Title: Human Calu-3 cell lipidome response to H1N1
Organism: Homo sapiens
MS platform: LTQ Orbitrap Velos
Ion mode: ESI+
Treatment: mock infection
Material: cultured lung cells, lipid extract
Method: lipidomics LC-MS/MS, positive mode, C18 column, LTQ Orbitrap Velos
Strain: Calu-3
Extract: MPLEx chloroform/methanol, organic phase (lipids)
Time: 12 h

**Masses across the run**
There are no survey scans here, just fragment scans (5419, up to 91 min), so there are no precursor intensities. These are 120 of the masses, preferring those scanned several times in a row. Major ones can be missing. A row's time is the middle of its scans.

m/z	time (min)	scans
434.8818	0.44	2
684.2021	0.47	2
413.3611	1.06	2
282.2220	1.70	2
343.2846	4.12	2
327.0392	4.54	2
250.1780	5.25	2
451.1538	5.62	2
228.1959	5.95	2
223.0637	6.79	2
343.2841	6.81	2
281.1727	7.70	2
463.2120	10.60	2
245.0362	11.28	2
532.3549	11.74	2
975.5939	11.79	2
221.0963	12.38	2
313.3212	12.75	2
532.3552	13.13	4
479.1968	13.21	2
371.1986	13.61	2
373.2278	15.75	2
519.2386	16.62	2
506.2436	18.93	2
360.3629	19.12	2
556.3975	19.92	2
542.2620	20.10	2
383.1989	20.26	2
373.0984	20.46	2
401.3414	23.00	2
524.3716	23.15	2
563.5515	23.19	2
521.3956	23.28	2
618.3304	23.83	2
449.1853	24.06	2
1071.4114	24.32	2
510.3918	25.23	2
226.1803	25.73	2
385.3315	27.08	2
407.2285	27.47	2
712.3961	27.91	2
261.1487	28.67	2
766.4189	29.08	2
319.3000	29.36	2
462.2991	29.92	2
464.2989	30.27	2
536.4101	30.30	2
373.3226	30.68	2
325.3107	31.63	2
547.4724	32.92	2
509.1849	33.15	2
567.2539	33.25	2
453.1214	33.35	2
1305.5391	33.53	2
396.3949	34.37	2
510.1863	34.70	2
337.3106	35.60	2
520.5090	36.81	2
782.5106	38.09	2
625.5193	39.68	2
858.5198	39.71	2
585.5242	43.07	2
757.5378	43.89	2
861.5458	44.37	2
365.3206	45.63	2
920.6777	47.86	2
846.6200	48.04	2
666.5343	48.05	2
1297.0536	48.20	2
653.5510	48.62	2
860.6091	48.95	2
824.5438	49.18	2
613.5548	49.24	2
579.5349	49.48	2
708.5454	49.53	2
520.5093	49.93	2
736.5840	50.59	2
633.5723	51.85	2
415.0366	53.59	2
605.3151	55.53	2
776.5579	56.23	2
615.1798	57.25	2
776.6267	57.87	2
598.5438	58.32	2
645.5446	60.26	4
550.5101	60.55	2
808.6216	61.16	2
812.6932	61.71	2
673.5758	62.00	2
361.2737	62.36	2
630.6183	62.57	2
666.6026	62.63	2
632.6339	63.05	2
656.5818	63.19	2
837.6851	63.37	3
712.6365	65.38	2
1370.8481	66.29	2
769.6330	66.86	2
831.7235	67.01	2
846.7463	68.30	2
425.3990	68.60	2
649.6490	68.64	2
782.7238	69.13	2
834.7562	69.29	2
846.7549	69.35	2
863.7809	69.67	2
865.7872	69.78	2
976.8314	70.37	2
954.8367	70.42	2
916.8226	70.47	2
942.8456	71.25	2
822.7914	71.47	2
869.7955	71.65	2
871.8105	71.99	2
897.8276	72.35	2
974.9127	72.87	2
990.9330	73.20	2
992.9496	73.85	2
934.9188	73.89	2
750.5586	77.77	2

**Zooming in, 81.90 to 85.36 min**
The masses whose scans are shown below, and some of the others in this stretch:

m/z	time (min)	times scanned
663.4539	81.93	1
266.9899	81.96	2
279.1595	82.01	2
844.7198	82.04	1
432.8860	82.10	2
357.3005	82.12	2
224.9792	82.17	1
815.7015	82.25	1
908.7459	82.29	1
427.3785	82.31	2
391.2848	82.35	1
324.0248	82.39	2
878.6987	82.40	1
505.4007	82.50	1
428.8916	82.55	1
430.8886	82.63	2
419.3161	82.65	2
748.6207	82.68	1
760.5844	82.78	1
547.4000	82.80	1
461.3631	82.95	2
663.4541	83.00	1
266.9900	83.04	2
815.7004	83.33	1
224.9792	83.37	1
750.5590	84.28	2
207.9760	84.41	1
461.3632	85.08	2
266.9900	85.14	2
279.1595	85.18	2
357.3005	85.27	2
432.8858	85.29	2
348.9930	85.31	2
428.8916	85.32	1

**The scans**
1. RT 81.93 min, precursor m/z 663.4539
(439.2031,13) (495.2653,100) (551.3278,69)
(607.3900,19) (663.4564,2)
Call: [M+H]+ of C42H63O4P, probably Tris(2,4-di-tert-butylphenyl)phosphate, CC(C)(C)c1ccc(OP(=O)(Oc2ccc(C(C)(C)C)cc2C(C)(C)C)Oc2ccc(C(C)(C)C)cc2C(C)(C)C)c(C(C)(C)C)c1. (p = 0.80). Class: Organic phosphoric acids and derivatives.
Ranked candidates for C42H63O4P [M+H]+:
Tris(2,4-di-tert-butylphenyl)phosphate, CC(C)(C)c1ccc(OP(=O)(Oc2ccc(C(C)(C)C)cc2C(C)(C)C)Oc2ccc(C(C)(C)C)cc2C(C)(C)C)c(C(C)(C)C)c1: 80%
tris(3,5-ditert-butylphenyl) phosphate, CC(C)(C)c1cc(OP(=O)(Oc2cc(C(C)(C)C)cc(C(C)(C)C)c2)Oc2cc(C(C)(C)C)cc(C(C)(C)C)c2)cc(C(C)(C)C)c1: 4%
not listed: 16%
Fragment ions:
439.2031 C26H32O4P+
495.2653 C30H40O4P+
551.3278 C34H48O4P+
607.3900 C38H56O4P+ loss of C4H8
663.4564 C42H64O4P+ precursor

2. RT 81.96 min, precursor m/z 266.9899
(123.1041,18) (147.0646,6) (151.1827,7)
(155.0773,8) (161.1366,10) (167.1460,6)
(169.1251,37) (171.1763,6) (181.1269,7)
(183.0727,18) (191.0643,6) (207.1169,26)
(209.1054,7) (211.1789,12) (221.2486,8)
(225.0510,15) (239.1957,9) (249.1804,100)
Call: Reads as inorganic or metal-containing ion. This scan alone may not settle the call. (p = 0.78)

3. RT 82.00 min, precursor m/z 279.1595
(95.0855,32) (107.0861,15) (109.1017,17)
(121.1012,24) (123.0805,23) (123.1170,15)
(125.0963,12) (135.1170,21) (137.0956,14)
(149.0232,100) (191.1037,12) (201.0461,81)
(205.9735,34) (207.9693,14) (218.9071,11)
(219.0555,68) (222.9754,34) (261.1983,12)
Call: Composition C16H23O4+; not identified further. (p = 0.97).
Fragment ions:
95.0855 C7H11+
107.0861 C8H11+
109.1017 C8H13+
121.1012 C9H13+
123.0805 C8H11O+
123.1170 C9H15+
125.0963 C8H13O+
135.1170 C10H15+
137.0956 C9H13O+
149.0232 C8H5O3+

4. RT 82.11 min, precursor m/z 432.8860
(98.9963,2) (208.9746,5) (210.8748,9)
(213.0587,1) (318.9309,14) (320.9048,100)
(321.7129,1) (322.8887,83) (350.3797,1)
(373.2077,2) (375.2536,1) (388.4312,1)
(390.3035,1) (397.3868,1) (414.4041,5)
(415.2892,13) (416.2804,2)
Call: Reads as inorganic or metal-containing ion. (p = 0.80)

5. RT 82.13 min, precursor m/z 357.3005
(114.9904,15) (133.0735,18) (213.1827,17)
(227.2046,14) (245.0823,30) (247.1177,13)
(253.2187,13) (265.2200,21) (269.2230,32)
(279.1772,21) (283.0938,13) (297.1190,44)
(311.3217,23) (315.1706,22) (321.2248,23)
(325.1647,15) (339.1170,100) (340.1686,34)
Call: Tentative composition C21H41O4+. This scan alone may not settle the call.

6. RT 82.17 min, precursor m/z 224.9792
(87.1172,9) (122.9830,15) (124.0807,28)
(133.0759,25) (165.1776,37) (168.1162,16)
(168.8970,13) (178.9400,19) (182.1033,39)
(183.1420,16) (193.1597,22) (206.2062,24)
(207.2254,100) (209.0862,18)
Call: No confident formula. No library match.

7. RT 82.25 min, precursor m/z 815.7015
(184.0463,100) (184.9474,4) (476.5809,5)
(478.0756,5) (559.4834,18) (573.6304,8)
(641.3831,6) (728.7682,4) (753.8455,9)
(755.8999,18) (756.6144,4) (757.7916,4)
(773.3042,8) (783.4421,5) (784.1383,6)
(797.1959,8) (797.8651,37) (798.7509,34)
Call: Tentative composition C47H96N2O6P+. This scan alone may not settle the call.

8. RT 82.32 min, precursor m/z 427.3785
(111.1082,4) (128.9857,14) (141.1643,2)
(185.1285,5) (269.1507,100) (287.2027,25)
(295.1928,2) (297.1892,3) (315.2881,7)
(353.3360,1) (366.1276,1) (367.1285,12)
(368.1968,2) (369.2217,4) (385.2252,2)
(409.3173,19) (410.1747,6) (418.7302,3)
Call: Tentative composition C26H51O4+. Much of the strong signal is not assigned to this ion.

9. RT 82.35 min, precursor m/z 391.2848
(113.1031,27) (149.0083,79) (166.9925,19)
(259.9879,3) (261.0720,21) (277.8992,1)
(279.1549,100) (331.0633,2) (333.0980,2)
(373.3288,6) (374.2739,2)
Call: Tentative composition C24H39O4+. This scan alone may not settle the call. Much of the strong signal is not assigned to this ion.

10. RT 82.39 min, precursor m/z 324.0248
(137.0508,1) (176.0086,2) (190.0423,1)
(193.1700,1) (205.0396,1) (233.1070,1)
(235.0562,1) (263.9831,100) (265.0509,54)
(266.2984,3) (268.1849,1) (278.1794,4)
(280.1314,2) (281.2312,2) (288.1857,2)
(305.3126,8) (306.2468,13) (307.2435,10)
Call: Reads as inorganic or metal-containing ion. This scan alone may not settle the call. (p = 0.78)

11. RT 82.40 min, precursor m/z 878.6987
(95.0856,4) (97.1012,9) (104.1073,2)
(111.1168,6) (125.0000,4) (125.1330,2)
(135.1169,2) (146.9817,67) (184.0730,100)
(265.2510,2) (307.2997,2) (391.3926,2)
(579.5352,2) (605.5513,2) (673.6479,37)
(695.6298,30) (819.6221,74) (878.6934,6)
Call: Mass differences fit C3H9N to 819.6221. By mass alone: 111.1168 C8H15+, 97.1012 C7H13+. No confident formula. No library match.

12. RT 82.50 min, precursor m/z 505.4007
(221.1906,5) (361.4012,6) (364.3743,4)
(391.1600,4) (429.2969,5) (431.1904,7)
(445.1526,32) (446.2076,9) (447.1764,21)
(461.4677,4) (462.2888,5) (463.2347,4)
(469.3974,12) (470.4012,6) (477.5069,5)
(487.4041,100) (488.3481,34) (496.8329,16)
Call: Tentative composition C30H53N2O4+. This scan alone may not settle the call. Much of the strong signal is not assigned to this ion.

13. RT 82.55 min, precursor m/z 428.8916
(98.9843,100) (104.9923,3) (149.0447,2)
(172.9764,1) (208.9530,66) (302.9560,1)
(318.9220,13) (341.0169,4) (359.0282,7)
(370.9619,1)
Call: Likely Tris(1,3-dichloro-2-propyl) phosphate, O=P(OC(CCl)CCl)(OC(CCl)CCl)OC(CCl)CCl or a close isomer (C9H15Cl6O4P, [M+H]+). (p = 0.77). Class: Organic phosphoric acids and derivatives.
Ranked candidates for C9H15Cl6O4P [M+H]+:
Tris(1,3-dichloro-2-propyl) phosphate, O=P(OC(CCl)CCl)(OC(CCl)CCl)OC(CCl)CCl: 40%
not listed: 60%
Fragment ions:
208.9530 C3H8Cl2O4P+

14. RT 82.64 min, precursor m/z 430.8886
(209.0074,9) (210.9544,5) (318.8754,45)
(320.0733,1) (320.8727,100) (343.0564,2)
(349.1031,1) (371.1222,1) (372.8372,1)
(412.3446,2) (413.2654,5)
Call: Reads as inorganic or metal-containing ion. (p = 0.80)

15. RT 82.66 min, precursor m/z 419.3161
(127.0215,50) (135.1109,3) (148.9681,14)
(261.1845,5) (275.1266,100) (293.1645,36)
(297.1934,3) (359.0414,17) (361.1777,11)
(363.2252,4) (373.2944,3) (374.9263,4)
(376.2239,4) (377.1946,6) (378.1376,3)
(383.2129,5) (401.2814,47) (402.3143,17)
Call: Composition C26H43O4+; not identified further. This scan alone may not settle the call. Much of the strong signal is not assigned to this ion.

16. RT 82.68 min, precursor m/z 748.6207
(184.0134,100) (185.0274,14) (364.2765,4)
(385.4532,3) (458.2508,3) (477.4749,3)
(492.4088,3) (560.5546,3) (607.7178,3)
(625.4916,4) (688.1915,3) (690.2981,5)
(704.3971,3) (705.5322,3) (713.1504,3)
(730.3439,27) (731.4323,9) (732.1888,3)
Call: Tentative composition C42H87NO7P+. (p = 0.77) Class: Glycerophospholipids.

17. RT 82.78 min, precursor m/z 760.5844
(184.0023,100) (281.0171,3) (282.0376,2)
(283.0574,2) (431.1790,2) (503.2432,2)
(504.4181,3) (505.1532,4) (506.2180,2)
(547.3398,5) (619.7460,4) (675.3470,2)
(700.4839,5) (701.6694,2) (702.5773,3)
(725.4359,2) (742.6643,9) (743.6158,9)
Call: Composition C42H83NO8P+; not identified further.

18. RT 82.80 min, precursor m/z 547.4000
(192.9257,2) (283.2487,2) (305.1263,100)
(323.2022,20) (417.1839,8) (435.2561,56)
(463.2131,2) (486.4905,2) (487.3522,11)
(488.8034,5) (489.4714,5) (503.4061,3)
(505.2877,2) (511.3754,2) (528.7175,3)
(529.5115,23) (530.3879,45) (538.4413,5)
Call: Composition C33H55O6+; not identified further. This scan alone may not settle the call. Much of the strong signal is not assigned to this ion.

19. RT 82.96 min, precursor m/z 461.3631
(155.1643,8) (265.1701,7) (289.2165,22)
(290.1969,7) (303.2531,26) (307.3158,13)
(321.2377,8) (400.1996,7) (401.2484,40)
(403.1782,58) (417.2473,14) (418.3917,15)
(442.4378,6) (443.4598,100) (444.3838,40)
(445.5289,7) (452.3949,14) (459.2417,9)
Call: Tentative composition C29H49O4+. This scan alone may not settle the call. Much of the strong signal is not assigned to this ion.

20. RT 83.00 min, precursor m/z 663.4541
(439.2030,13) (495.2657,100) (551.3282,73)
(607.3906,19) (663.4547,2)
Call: [M+H]+ of C42H63O4P, probably Tris(2,4-di-tert-butylphenyl)phosphate, CC(C)(C)c1ccc(OP(=O)(Oc2ccc(C(C)(C)C)cc2C(C)(C)C)Oc2ccc(C(C)(C)C)cc2C(C)(C)C)c(C(C)(C)C)c1. (p = 0.80). Class: Organic phosphoric acids and derivatives.
Ranked candidates for C42H63O4P [M+H]+:
Tris(2,4-di-tert-butylphenyl)phosphate, CC(C)(C)c1ccc(OP(=O)(Oc2ccc(C(C)(C)C)cc2C(C)(C)C)Oc2ccc(C(C)(C)C)cc2C(C)(C)C)c(C(C)(C)C)c1: 80%
tris(3,5-ditert-butylphenyl) phosphate, CC(C)(C)c1cc(OP(=O)(Oc2cc(C(C)(C)C)cc(C(C)(C)C)c2)Oc2cc(C(C)(C)C)cc(C(C)(C)C)c2)cc(C(C)(C)C)c1: 4%
not listed: 16%
Fragment ions:
439.2030 C26H32O4P+
495.2657 C30H40O4P+
551.3282 C34H48O4P+
607.3906 C38H56O4P+ loss of C4H8
663.4547 C42H64O4P+ precursor

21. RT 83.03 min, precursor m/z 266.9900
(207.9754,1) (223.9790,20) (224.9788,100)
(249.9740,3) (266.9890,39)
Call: Reads as inorganic or metal-containing ion. (p = 0.80)

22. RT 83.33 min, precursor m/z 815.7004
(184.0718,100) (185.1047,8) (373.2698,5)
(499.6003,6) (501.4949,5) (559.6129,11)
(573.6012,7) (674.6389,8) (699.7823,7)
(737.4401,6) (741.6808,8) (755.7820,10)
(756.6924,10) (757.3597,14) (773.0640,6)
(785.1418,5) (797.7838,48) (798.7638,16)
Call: Lipid: SM 42:1;O2 (C47H95N2O6P, [M+H]+). Only the total of carbons and double bonds is known.
Fragment ions:
185.1047 C5H18N2O3P+

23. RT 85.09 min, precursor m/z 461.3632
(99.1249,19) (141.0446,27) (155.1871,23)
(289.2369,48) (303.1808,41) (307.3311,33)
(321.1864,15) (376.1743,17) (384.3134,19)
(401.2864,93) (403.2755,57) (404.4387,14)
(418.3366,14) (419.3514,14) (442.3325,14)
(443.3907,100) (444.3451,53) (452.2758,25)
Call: Mass differences fit C2H2O to 419.3514. By mass alone: 141.0446 C9H5N2+. No confident formula. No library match.

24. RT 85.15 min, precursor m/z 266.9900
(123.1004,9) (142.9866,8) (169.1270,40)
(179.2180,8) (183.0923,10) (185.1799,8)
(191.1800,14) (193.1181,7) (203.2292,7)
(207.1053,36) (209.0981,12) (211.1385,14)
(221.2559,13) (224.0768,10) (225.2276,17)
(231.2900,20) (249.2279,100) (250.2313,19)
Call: Reads as inorganic or metal-containing ion. This scan alone may not settle the call. (p = 0.78)

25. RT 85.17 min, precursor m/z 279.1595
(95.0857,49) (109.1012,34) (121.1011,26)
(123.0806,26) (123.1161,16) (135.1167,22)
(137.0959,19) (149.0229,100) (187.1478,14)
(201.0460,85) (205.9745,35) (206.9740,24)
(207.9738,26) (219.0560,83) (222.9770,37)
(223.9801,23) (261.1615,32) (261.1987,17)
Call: Likely formula C16H22O4 ([M+H]+, ion C16H23O4+).

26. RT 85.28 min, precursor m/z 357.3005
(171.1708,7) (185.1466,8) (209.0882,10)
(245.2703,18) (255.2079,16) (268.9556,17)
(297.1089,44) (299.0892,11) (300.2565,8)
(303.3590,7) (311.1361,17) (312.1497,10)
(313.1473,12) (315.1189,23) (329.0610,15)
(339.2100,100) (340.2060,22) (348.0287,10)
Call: Tentative composition C21H41O4+. This scan alone may not settle the call.

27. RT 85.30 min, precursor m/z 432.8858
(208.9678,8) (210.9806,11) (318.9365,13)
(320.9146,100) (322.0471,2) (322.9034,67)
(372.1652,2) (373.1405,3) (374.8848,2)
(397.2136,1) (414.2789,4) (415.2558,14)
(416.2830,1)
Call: Reads as inorganic or metal-containing ion. This scan alone may not settle the call. (p = 0.78)

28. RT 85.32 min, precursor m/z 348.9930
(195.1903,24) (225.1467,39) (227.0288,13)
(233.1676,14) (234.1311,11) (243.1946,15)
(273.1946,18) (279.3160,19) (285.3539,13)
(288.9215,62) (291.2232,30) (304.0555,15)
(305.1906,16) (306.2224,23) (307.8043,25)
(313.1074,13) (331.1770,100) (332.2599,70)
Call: Reads as inorganic or metal-containing ion. This scan alone may not settle the call. (p = 0.78)

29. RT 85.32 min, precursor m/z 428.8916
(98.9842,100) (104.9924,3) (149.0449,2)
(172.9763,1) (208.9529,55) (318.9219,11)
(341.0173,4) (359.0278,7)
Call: Likely Tris(1,3-dichloro-2-propyl) phosphate, O=P(OC(CCl)CCl)(OC(CCl)CCl)OC(CCl)CCl or a close isomer (C9H15Cl6O4P, [M+H]+). (p = 0.77). Class: Organic phosphoric acids and derivatives.
Ranked candidates for C9H15Cl6O4P [M+H]+:
Tris(1,3-dichloro-2-propyl) phosphate, O=P(OC(CCl)CCl)(OC(CCl)CCl)OC(CCl)CCl: 40%
not listed: 60%
Fragment ions:
208.9529 C3H8Cl2O4P+

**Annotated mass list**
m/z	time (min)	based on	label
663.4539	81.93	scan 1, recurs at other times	likely Tris(2,4-di-tert-butylphenyl)phosphate, C42H63O4P [M+H]+, usually a lab contaminant (perhaps background, or a peak's tail)
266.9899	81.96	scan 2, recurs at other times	probably an inorganic or metal-containing ion (perhaps background, or a peak's tail)
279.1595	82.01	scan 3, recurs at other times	C16H23O4+ (perhaps background, or a peak's tail)
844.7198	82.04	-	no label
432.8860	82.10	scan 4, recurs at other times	probably an inorganic or metal-containing ion (perhaps background, or a peak's tail)
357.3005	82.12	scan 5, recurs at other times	tentatively C21H41O4+ (perhaps background, or a peak's tail)
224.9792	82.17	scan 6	no label
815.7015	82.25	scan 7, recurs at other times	tentatively C47H96N2O6P+ (perhaps background, or a peak's tail)
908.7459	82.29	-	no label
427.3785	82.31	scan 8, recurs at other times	tentatively C26H51O4+ (the spectrum may be mixed) (perhaps background, or a peak's tail)
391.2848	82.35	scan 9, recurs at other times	tentatively C24H39O4+ (the spectrum may be mixed) (perhaps background, or a peak's tail)
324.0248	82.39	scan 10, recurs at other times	probably an inorganic or metal-containing ion (perhaps background, or a peak's tail)
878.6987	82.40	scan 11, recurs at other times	no label (perhaps background, or a peak's tail)
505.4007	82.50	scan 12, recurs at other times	tentatively C30H53N2O4+ (the spectrum may be mixed) (perhaps background, or a peak's tail)
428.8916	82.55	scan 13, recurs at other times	likely Tris(1,3-dichloro-2-propyl) phosphate or an isomer, C9H15Cl6O4P [M+H]+, usually a lab contaminant (perhaps background, or a peak's tail)
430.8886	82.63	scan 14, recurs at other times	probably an inorganic or metal-containing ion (perhaps background, or a peak's tail)
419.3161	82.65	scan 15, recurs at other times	probably C26H43O4+ (the spectrum may be mixed) (perhaps background, or a peak's tail)
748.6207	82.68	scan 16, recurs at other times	tentatively C42H87NO7P+ (perhaps background, or a peak's tail)
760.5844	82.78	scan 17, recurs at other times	probably C42H83NO8P+ (perhaps background, or a peak's tail)
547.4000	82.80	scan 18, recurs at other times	probably C33H55O6+ (the spectrum may be mixed) (perhaps background, or a peak's tail)
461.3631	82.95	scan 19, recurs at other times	tentatively C29H49O4+ (the spectrum may be mixed) (perhaps background, or a peak's tail)
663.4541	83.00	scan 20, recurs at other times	likely Tris(2,4-di-tert-butylphenyl)phosphate, C42H63O4P [M+H]+, usually a lab contaminant (perhaps background, or a peak's tail)
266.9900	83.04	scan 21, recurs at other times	probably an inorganic or metal-containing ion (perhaps background, or a peak's tail)
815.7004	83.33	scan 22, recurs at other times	SM 42:1;O2, C47H95N2O6P [M+H]+ (perhaps background, or a peak's tail)
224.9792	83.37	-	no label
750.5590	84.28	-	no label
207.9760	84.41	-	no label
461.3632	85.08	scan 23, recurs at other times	no label (perhaps background, or a peak's tail)
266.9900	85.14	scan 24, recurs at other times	probably an inorganic or metal-containing ion (perhaps background, or a peak's tail)
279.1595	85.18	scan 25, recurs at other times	probably C16H22O4 [M+H]+ (perhaps background, or a peak's tail)
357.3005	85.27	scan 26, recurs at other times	tentatively C21H41O4+ (perhaps background, or a peak's tail)
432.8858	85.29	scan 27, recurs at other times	probably an inorganic or metal-containing ion (perhaps background, or a peak's tail)
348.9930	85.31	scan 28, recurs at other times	probably an inorganic or metal-containing ion (perhaps background, or a peak's tail)
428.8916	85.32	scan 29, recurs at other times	likely Tris(1,3-dichloro-2-propyl) phosphate or an isomer, C9H15Cl6O4P [M+H]+, usually a lab contaminant (perhaps background, or a peak's tail)